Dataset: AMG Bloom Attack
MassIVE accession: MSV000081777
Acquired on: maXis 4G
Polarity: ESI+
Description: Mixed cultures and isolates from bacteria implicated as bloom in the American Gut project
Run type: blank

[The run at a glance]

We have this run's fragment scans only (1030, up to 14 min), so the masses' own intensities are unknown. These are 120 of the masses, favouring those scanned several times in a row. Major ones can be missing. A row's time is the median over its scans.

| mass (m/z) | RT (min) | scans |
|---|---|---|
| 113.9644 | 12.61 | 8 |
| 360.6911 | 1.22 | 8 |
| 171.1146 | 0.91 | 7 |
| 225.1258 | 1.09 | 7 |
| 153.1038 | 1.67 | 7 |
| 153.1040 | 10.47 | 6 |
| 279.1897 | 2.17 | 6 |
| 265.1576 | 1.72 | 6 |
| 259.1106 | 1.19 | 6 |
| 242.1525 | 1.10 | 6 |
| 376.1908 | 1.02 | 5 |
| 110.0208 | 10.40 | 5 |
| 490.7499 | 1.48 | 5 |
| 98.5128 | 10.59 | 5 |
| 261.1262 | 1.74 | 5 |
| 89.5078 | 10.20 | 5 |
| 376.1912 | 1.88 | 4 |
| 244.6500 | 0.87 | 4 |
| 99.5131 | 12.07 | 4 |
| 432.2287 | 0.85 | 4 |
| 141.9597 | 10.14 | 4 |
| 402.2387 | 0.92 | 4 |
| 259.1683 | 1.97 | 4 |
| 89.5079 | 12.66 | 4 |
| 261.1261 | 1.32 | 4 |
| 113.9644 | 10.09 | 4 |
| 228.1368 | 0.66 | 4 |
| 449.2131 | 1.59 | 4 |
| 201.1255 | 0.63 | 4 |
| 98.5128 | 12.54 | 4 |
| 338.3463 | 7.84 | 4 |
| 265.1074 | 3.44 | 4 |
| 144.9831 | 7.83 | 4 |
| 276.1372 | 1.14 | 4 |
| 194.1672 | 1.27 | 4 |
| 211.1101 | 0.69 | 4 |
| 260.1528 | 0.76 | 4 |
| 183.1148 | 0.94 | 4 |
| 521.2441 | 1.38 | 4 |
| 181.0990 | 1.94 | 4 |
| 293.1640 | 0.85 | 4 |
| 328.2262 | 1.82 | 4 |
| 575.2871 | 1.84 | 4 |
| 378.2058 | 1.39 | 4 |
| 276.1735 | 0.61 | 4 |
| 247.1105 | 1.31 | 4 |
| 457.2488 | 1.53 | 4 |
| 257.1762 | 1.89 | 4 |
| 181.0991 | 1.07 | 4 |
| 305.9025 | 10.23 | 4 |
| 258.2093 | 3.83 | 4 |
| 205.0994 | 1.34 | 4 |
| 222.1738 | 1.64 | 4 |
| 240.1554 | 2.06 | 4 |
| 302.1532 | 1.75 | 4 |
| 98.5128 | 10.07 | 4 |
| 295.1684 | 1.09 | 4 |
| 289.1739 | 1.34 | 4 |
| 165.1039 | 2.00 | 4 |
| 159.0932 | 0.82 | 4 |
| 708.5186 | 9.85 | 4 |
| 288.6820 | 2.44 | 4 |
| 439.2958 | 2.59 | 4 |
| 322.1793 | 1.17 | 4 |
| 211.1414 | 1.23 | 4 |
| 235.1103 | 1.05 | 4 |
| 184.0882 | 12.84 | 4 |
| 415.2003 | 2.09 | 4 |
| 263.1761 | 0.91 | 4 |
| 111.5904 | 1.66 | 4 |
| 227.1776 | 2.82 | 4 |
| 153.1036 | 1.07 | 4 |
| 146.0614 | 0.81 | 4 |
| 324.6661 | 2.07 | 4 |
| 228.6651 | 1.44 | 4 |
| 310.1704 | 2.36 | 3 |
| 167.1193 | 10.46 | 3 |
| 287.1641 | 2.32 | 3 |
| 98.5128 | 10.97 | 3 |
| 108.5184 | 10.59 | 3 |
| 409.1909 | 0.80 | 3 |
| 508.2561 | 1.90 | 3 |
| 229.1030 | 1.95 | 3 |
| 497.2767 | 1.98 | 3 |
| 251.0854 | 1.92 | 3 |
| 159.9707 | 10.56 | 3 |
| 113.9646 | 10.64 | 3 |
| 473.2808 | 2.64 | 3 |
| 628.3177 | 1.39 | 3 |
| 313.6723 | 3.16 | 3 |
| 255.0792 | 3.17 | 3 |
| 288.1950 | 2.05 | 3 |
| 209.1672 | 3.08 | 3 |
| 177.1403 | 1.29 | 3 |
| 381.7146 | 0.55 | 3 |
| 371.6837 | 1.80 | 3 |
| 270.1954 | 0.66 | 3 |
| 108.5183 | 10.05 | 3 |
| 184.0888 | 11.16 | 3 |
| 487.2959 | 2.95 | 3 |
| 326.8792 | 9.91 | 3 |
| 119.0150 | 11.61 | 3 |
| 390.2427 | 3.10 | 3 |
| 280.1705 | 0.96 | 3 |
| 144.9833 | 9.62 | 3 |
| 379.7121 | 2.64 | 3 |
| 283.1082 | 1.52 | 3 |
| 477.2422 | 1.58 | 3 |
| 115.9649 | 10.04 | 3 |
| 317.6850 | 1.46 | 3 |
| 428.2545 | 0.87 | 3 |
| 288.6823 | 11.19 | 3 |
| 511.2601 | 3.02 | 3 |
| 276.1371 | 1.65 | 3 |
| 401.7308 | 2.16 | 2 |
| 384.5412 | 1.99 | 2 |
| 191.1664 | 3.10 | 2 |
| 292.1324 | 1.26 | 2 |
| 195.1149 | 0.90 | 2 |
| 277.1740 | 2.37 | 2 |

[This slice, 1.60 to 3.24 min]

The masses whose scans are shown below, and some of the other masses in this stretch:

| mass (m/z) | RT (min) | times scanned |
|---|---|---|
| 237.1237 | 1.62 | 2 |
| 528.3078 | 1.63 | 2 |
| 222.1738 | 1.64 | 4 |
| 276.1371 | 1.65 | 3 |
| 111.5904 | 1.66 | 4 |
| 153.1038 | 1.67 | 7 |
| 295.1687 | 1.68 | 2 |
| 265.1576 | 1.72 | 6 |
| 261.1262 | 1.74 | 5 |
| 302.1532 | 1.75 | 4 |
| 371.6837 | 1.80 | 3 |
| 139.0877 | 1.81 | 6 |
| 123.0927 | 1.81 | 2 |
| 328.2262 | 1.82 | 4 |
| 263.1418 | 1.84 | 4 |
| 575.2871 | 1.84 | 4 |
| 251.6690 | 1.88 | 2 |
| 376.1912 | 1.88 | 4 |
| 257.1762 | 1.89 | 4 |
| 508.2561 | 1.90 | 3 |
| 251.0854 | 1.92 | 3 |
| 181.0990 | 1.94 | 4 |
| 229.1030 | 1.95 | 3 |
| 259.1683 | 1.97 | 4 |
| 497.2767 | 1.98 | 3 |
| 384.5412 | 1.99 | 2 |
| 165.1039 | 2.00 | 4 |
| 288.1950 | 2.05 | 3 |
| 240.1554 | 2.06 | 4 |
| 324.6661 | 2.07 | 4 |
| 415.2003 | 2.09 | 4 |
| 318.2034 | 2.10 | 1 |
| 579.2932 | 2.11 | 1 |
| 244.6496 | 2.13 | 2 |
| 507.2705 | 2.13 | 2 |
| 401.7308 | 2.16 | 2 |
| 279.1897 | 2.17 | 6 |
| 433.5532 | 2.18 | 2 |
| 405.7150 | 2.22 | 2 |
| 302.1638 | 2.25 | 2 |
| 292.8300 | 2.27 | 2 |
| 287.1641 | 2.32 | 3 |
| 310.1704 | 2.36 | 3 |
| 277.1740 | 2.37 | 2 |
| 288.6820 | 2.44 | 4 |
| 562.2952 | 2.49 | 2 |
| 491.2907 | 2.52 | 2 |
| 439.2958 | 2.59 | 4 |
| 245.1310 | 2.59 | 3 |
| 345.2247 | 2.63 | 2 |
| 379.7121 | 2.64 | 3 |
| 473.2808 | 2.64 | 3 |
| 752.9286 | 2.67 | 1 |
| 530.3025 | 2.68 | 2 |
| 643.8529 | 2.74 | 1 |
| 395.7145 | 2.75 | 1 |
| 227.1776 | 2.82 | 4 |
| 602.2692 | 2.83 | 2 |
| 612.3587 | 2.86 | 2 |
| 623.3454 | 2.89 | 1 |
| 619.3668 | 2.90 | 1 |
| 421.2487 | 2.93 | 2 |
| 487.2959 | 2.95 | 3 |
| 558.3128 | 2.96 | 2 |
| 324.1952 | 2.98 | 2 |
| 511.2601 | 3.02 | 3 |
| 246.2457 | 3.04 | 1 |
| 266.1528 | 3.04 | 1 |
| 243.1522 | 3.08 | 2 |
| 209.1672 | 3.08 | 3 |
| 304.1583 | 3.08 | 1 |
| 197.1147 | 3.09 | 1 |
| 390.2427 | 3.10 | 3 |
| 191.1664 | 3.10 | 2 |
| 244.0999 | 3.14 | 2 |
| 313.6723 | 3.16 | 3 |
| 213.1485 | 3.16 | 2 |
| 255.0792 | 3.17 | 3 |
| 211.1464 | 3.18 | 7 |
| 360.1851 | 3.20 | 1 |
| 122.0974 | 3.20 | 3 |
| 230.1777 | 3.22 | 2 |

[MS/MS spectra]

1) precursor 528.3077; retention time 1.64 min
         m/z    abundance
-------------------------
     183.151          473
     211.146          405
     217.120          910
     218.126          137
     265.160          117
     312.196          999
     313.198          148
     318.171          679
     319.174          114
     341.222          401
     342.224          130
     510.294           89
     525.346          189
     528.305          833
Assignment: Likely formula C24H41N5O8 ([M+H]+, ion C24H42N5O8+). Class: Polypeptides.
Peaks:
211.146 C16H19+
265.160 C19H21O+
318.171 C18H24NO4+
341.222 C21H29N2O2+
510.294 C24H40N5O7+ loss of H2O
528.305 C24H42N5O8+ precursor
Structure candidates for C24H41N5O8 [M+H]+, most likely first:
CCC(C)C(NC(=O)C1CCCN1)C(=O)NC(C(=O)N1CCCC1C(=O)NC(C(=O)O)C(C)O)C(C)O (in silico): 0.08
CC(C)CC(NC(=O)C1CCCN1)C(=O)NC(C(=O)N1CCCC1C(=O)NC(C(=O)O)C(C)O)C(C)O (in silico): 0.05
none of these: 0.87

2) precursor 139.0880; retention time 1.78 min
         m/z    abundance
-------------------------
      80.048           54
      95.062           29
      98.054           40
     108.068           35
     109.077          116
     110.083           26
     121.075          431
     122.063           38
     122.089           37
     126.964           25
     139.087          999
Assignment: Likely formula C7H10N2O ([M+H]+, ion C7H11N2O+). This scan alone may not settle the call.
Peaks:
80.048 C5H6N+ loss of C2H5NO
109.077 C6H9N2+ loss of CH2O
121.075 C7H9N2+ loss of H2O
139.087 C7H11N2O+ precursor
Structure candidates for C7H10N2O [M+H]+, most likely first:
2-(6-methylpyrazin-2-yl)ethanol, Cc1cncc(CCO)n1: 0.05
(5-cyclopropyl-1H-imidazol-2-yl)methanol, OCc1ncc(C2CC2)[nH]1: 0.04
3-(1H-imidazol-2-yl)but-3-en-1-ol, C=C(CCO)c1ncc[nH]1: 0.03
2-(2-methylidene-1H-pyrazin-3-yl)ethanol, C=C1NC=CN=C1CCO: 0.03
3-(2-methyl-1H-imidazol-5-yl)prop-2-en-1-ol, Cc1ncc(C=CCO)[nH]1: 0.03
none of these: 0.82

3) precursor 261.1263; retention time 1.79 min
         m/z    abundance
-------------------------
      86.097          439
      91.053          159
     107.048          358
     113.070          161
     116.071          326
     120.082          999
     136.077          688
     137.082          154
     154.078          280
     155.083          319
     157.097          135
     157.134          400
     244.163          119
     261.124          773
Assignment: [M+H]+ of C14H16N2O3; a weak lead is cyclo(tyrosyl-prolyl), O=C1NC(Cc2ccc(O)cc2)C(=O)N2CCCC12 or something close to it. This scan alone may not settle the call.
Peaks:
86.097 C5H12N+
91.053 C7H7+
107.048 C7H7O+
113.070 C5H9N2O+
116.071 C5H10NO2+
120.082 C8H10N+
136.077 C8H10NO+
157.097 C7H13N2O2+
261.124 C14H17N2O3+ precursor

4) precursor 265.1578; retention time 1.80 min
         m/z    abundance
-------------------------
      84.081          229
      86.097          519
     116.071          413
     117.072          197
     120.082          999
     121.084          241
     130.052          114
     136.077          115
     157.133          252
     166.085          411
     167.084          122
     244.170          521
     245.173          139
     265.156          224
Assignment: Likely formula C14H20N2O3 ([M+H]+, ion C14H21N2O3+). This scan alone may not settle the call.
Peaks:
84.081 C5H10N+
86.097 C5H12N+
116.071 C5H10NO2+
120.082 C8H10N+
136.077 C8H10NO+
157.133 C8H17N2O+
166.085 C9H12NO2+ loss of C5H9NO
167.084 C13H11+
265.156 C14H21N2O3+ precursor

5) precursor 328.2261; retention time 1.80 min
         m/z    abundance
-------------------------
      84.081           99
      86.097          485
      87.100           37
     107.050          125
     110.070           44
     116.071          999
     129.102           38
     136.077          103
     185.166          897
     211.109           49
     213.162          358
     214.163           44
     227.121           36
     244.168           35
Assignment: Likely formula C16H29N3O4 ([M+H]+, ion C16H30N3O4+). Class: Carboxylic acids and derivatives.
Peaks:
84.081 C5H10N+
86.097 C5H12N+
107.050 C7H7O+
110.070 C5H8N3+
116.071 C5H10NO2+
136.077 C8H10NO+
185.166 C10H21N2O+
211.109 C10H15N2O3+
Structure candidates for C16H29N3O4 [M+H]+, most likely first:
Ile-Val-Pro, CCC(C)C(N)C(=O)NC(C(=O)N1CCCC1C(=O)O)C(C)C: 0.10
Val-Ile-Pro, CCC(C)C(NC(=O)C(N)C(C)C)C(=O)N1CCCC1C(=O)O: 0.08
Leu-Val-Pro, CC(C)CC(N)C(=O)NC(C(=O)N1CCCC1C(=O)O)C(C)C: 0.06
Val-Leu-Pro, CC(C)CC(NC(=O)C(N)C(C)C)C(=O)N1CCCC1C(=O)O: 0.04
none of these: 0.72

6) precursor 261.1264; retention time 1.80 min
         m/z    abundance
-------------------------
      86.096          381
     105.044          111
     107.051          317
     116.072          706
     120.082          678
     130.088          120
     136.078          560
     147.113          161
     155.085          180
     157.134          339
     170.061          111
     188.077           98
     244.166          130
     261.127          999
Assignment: Neutral losses: C3H9NO2 to 170.061. By mass alone: 86.096 C5H12N+. Possible markers: 86.096 (leucine or isoleucine immonium). No confident formula. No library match.

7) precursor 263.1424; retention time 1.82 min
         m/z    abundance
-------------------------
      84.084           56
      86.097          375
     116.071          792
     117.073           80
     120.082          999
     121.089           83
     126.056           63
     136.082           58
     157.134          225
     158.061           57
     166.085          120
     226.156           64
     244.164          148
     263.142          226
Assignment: Tentative formulas, best first: C11H23N2O3S+ 0.57. Top candidate: [M+H]+ of C11H22N2O3S. If C11H23N2O3S+: peaks explained: 166.085 C9H12NO2+, 157.134 C8H17N2O+, 126.056 C6H8NO2+, 116.071 C5H10NO2+, 86.097 C5H12N+. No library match.

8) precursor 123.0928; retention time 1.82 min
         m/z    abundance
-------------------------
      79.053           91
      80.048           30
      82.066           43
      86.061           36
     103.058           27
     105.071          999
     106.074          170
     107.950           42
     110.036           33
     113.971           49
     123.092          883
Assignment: Likely formula C7H10N2 ([M+H]+, ion C7H11N2+). Some main peaks are unassigned, so the spectrum may be mixed.

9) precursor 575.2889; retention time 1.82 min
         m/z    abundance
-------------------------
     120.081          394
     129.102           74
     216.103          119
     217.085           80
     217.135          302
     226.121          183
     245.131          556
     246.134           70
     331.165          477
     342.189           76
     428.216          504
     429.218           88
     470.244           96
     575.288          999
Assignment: [M+H]+ of C27H38N6O8; probably NC(=O)CCC(NC(=O)C1CCCN1C(=O)C1CCCN1C(=O)C(N)Cc1ccccc1)C(=O)NC(CO)C(=O)O or a near isomer. Class: Polypeptides.
Peaks:
120.081 C8H10N+
129.102 C6H13N2O+
216.103 C13H14NO2+
217.135 C13H17N2O+
226.121 C15H16NO+
245.131 C19H17+
331.165 C18H23N2O4+
470.244 C22H36N3O8+
575.288 C27H39N6O8+ precursor

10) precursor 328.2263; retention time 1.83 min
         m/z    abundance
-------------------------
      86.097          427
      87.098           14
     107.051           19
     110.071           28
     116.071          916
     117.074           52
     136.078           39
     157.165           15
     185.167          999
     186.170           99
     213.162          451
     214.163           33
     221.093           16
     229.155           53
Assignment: Composition C16H30N3O4+; not identified further. This scan alone may not settle the call. Some main peaks are unassigned, so the spectrum may be mixed.

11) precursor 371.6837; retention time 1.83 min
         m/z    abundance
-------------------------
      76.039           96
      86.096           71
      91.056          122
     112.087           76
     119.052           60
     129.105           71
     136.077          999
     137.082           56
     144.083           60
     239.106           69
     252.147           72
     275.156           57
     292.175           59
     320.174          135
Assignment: By mass alone: 86.096 C5H12N+, 76.039 C2H6NO2+. No confident formula. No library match.

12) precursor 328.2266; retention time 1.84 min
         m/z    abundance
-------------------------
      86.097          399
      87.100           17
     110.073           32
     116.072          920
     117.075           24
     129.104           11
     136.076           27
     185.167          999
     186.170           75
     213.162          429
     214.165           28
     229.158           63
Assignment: Composition C16H30N3O4+; not identified further. Some main peaks are unassigned, so the spectrum may be mixed.

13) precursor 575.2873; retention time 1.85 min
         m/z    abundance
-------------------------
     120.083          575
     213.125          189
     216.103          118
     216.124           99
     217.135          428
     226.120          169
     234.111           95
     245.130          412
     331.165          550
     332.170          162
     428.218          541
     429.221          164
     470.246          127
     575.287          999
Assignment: Composition C27H39N6O8+; not identified further.
Peaks:
216.103 C13H14NO2+
234.111 C13H16NO3+
331.165 C18H23N2O4+
428.218 C23H30N3O5+
470.246 C22H36N3O8+
575.287 C27H39N6O8+ precursor

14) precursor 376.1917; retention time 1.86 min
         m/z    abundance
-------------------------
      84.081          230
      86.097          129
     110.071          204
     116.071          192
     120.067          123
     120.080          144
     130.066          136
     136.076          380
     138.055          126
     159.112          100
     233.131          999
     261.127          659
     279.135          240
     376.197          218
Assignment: By mass alone: 116.071 C5H10NO2+, 86.097 C5H12N+, 84.081 C5H10N+. Possible markers: 84.081 (lysine or pipecolate immonium). No confident formula. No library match.

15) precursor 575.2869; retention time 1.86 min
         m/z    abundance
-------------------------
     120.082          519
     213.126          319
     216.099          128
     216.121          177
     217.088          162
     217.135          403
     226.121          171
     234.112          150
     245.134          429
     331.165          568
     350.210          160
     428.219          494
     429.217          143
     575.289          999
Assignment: No confident formula. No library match.

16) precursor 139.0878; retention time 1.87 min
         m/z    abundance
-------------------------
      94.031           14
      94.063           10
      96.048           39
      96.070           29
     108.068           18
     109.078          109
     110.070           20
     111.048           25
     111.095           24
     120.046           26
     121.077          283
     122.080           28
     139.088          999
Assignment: Composition C7H11N2O+; not identified further. This scan alone may not settle the call.
Peaks:
121.077 C7H9N2+ loss of H2O
139.088 C7H11N2O+ precursor

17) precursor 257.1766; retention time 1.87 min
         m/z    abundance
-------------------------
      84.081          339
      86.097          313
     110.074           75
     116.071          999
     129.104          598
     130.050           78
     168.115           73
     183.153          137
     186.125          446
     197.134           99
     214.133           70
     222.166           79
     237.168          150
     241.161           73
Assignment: Neutral losses: HF to 237.168. By mass alone: 86.097 C5H12N+, 84.081 C5H10N+. Possible markers: 86.097 (leucine or isoleucine immonium), 84.081 (lysine or pipecolate immonium). No confident formula. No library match.

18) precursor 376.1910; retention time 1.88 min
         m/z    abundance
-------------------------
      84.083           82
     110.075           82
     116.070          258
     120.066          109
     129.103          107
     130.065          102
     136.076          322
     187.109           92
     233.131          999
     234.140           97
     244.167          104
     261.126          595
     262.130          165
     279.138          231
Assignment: [M+H]+ of C19H25N3O5; a weak lead is Pro-Tyr-Pro, O=C(NC(Cc1ccc(O)cc1)C(=O)N1CCCC1C(=O)O)C1CCCN1 or something close to it. This scan alone may not settle the call.
Peaks:
116.070 C5H10NO2+
120.066 C4H10NO3+
129.103 C6H13N2O+
130.065 C9H8N+
136.076 C8H10NO+
233.131 C18H17+

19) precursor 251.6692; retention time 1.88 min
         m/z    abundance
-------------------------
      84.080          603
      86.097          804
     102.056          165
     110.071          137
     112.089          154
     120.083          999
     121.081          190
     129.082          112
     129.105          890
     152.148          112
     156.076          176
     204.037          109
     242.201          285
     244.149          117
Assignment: No confident formula. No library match.

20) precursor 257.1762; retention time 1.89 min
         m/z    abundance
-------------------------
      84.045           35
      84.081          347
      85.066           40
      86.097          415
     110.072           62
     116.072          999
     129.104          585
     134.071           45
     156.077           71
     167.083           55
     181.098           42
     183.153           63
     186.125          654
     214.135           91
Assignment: By mass alone: 86.097 C5H12N+, 84.081 C5H10N+. Possible markers: 86.097 (leucine or isoleucine immonium), 84.081 (lysine or pipecolate immonium). No confident formula. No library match.

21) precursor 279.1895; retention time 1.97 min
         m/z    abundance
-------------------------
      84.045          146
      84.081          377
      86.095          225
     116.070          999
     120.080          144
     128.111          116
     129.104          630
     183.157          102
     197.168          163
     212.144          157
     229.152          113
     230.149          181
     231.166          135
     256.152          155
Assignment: By mass alone: 116.070 C5H10NO2+, 86.095 C5H12N+, 84.081 C5H10N+. Possible markers: 86.095 (leucine or isoleucine immonium), 84.081 (lysine or pipecolate immonium). No confident formula. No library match.

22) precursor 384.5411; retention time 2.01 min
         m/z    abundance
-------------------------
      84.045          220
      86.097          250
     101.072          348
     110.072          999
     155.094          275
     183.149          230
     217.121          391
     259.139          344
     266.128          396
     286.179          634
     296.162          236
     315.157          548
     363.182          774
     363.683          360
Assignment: By mass alone: 101.072 C4H9N2O+, 86.097 C5H12N+, 84.045 C4H6NO+. Possible markers: 86.097 (leucine or isoleucine immonium), 84.045 (glutamate or glutamine fragment). No confident formula. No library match.

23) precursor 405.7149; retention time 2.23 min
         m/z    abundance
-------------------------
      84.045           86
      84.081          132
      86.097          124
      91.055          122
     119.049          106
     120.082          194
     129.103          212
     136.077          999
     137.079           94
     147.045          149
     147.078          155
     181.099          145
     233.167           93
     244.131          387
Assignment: By mass alone: 91.055 C7H7+, 86.097 C5H12N+, 84.081 C5H10N+, 84.045 C4H6NO+. No confident formula. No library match.

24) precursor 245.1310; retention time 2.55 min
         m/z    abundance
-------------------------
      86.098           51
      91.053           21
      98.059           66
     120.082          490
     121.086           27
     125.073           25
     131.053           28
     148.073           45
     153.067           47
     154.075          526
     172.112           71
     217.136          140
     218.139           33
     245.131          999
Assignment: Neutral losses: CO to 217.136. By mass alone: 172.112 C12H14N+. No confident formula. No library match.

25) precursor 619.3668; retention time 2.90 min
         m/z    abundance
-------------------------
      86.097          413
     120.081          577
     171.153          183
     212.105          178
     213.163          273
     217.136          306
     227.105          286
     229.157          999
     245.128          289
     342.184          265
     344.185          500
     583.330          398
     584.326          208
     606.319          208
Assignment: Neutral losses: H2O + NH3 to 584.326. By mass alone: 86.097 C5H12N+. Possible markers: 86.097 (leucine or isoleucine immonium). No confident formula. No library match.

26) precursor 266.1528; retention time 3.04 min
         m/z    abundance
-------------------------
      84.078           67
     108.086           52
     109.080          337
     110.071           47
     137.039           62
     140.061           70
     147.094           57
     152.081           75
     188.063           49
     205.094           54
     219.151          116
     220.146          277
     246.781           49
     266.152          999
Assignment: Neutral losses: CH2O2 to 220.146. No confident formula. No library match.

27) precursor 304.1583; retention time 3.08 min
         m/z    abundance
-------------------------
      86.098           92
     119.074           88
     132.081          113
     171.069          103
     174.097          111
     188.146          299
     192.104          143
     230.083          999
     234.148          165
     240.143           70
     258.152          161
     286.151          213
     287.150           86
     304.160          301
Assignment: Neutral losses: CH2O2 to 258.152. Tentative formulas, best first: C14H26NO4S+ 0.60. Top candidate: [M+H]+ of C14H25NO4S. If C14H26NO4S+: fragments: 258.152 C13H24NO2S+, 240.143 C13H22NOS+, 234.148 C14H20NO2+, 230.083 C10H16NO3S+, 192.104 C8H18NO2S+, 188.146 C10H22NS+, 132.081 C9H10N+. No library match.

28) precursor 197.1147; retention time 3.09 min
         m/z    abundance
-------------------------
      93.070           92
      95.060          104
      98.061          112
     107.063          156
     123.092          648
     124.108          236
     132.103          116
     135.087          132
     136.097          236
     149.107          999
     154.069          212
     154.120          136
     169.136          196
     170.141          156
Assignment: By mass alone: 123.092 C7H11N2+. No confident formula. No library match.

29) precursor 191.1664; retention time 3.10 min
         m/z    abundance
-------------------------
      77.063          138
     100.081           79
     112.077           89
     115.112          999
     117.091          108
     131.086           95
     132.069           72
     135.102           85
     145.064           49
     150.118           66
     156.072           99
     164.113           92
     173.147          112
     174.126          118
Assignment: Likely formula C10H22O3 ([M+H]+, ion C10H23O3+). Class: Organooxygen compounds. This scan alone may not settle the call.
Peaks:
115.112 C7H15O+ loss of C3H8O2
117.091 C6H13O2+ loss of C4H10O
135.102 C6H15O3+ loss of C4H8
Structure candidates for C10H22O3 [M+H]+, most likely first:
1-(1-butoxypropan-2-yloxy)propan-2-ol, CCCCOCC(C)OCC(C)O: 0.27
none of these: 0.73

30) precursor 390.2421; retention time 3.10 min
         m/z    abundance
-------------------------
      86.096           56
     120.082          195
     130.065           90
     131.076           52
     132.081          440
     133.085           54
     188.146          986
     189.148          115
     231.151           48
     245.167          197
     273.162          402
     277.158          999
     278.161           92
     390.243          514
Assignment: By mass alone: 130.065 C9H8N+, 86.096 C5H12N+. Tentative formulas, best first: C18H36N3O4S+ 0.17. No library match.

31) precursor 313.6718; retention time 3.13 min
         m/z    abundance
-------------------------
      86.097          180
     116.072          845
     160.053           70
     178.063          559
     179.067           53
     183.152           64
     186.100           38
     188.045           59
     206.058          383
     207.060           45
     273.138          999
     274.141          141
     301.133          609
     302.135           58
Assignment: By mass alone: 86.097 C5H12N+. Possible markers: 86.097 (leucine or isoleucine immonium). No confident formula. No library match.

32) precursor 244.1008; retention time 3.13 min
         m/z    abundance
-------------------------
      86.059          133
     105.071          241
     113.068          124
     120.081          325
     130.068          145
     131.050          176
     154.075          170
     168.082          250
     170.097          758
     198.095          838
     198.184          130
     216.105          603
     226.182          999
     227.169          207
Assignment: Best ion formula, uncertain: C11H18NO3S+. This scan alone may not settle the call.

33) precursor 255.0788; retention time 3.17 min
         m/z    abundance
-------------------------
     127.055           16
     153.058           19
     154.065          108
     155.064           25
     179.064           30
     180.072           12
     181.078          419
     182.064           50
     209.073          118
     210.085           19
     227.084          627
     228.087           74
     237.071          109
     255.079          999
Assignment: Neutral losses: CO to 227.084, CH2O2 to 209.073, C2H2O3 to 181.078. Tentative formulas, best first: C11H15N2O3S+ 0.71. Top candidate: [M+H]+ of C11H14N2O3S. If C11H15N2O3S+: fragment formulas: 237.071 C11H13N2O2S+, 227.084 C10H15N2O2S+, 209.073 C10H13N2OS+, 182.064 C9H12NOS+, 181.078 C9H13N2S+, 179.064 C9H11N2S+, 154.065 C11H8N+. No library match.

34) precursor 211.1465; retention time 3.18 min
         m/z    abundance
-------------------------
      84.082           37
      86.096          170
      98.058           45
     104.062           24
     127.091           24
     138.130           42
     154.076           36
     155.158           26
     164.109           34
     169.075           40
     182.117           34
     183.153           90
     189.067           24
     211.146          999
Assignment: By mass alone: 84.082 C5H10N+. Possible markers: 84.082 (lysine or pipecolate immonium). No confident formula. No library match.

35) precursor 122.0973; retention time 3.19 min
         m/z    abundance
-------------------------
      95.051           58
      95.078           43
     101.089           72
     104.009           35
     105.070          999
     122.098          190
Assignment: Composition C8H12N+; not identified further. This scan alone may not settle the call.
Peaks:
105.070 C8H9+ loss of NH3
122.098 C8H12N+ precursor

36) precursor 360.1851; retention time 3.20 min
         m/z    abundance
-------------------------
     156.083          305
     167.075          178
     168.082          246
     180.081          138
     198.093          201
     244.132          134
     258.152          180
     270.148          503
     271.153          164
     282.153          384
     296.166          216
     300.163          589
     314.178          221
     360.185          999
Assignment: Neutral losses: CH2O2 to 314.178, C2H4O2 to 300.163, CH2O2 + H2O to 296.166. Tentative formulas, best first: C17H30NO5S+ 0.58. Top candidate: [M+H]+ of C17H29NO5S. If C17H30NO5S+: fragments: 314.178 C16H28NO3S+, 300.163 C15H26NO3S+, 296.166 C16H26NO2S+, 282.153 C15H24NO2S+, 270.148 C17H20NO2+, 258.152 C13H24NO2S+, 244.132 C15H18NO2+, 180.081 C13H10N+, 168.082 C9H14NS+, 167.075 C6H15O3S+, 156.083 C8H14NS+. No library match.

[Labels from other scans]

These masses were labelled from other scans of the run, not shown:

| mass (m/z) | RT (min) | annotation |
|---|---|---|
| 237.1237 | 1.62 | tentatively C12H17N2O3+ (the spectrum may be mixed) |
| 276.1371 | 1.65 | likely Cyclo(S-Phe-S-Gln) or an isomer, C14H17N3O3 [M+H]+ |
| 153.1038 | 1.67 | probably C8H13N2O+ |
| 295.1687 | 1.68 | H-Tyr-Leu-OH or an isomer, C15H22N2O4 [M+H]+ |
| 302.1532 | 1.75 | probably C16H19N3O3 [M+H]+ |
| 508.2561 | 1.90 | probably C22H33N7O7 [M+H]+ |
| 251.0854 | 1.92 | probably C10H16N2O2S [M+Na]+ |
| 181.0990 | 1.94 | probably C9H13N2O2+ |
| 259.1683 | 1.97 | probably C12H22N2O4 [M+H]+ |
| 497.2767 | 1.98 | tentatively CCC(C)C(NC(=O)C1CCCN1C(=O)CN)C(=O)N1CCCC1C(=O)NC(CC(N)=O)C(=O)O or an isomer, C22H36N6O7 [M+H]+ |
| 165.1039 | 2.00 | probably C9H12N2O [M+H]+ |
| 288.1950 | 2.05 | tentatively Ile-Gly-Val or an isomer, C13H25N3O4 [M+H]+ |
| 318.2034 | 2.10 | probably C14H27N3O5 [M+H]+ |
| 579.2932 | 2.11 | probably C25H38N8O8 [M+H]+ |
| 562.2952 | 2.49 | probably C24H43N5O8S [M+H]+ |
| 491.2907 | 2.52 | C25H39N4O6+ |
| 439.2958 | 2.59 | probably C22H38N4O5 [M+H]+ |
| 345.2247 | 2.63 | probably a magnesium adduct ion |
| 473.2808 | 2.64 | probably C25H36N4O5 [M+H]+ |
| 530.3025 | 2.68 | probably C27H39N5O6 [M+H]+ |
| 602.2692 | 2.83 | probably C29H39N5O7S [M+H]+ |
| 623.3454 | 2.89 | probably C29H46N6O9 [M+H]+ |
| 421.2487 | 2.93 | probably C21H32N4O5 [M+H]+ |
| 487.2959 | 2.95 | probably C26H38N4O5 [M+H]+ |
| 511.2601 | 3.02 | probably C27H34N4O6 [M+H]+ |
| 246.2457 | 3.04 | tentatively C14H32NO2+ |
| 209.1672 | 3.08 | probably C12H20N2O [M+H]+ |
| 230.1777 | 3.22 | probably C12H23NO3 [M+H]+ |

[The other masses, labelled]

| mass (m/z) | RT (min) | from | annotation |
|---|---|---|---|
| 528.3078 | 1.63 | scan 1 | probably C24H41N5O8 [M+H]+ |
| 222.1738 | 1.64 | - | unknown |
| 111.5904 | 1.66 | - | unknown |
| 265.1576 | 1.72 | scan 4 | probably C14H20N2O3 [M+H]+ |
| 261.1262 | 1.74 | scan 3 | tentatively cyclo(tyrosyl-prolyl) or an isomer, C14H16N2O3 [M+H]+ |
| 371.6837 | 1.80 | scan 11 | unknown |
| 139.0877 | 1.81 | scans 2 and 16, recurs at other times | probably C7H10N2O [M+H]+ (perhaps background, or a peak's tail) |
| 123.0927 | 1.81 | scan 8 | probably C7H10N2 [M+H]+ (the spectrum may be mixed) |
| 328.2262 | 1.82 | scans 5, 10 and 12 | probably C16H29N3O4 [M+H]+ |
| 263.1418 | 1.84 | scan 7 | unknown |
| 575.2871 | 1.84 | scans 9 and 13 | likely NC(=O)CCC(NC(=O)C1CCCN1C(=O)C1CCCN1C(=O)C(N)Cc1ccccc1)C(=O)NC(CO)C(=O)O or an isomer, C27H38N6O8 [M+H]+ |
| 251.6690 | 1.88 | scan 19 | unknown |
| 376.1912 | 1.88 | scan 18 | tentatively Pro-Tyr-Pro or an isomer, C19H25N3O5 [M+H]+ |
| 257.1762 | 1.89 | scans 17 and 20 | unknown |
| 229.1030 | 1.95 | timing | probably [M+H]+ of the molecule that gives 251.0854 (C10H16N2O2S) |
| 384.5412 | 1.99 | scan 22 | unknown |
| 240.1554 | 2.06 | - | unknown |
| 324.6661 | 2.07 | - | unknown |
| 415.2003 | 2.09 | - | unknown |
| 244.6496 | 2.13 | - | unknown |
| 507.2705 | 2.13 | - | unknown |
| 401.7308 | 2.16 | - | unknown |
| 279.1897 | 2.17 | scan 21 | unknown |
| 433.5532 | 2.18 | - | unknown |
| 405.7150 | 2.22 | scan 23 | unknown |
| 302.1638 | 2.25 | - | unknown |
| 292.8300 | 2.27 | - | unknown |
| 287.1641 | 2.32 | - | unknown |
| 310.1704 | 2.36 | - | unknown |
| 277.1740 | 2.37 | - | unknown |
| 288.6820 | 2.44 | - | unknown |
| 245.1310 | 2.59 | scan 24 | unknown |
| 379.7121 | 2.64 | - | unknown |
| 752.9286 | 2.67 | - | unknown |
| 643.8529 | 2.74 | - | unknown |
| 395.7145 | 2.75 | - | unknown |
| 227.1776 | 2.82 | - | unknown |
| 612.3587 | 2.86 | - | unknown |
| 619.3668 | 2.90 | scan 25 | unknown |
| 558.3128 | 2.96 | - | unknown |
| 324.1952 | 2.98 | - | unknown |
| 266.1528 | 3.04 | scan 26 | unknown |
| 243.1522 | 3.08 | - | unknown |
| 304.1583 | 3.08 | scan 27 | unknown |
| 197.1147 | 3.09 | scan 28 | unknown |
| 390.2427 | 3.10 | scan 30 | unknown |
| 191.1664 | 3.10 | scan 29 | probably C10H22O3 [M+H]+ |
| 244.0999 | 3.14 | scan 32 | tentatively C11H18NO3S+ |
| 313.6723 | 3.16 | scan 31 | unknown |
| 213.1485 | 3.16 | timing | probably [M+Na]+ of the molecule that gives 191.1664 (C10H22O3) |
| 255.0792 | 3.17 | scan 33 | unknown |
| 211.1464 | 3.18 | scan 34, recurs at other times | unknown (perhaps background, or a peak's tail) |
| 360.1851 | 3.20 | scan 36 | unknown |
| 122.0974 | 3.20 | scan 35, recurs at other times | probably C8H12N+ (perhaps background, or a peak's tail) |

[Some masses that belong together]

- At 1.92 min, 2 masses probably come from one molecule, C10H16N2O2S: 251.0854 [M+Na]+ and 229.1030 [M+H]+.
- At 3.10 min, 2 masses probably come from one molecule, C10H22O3: 191.1664 [M+H]+ and 213.1485 [M+Na]+.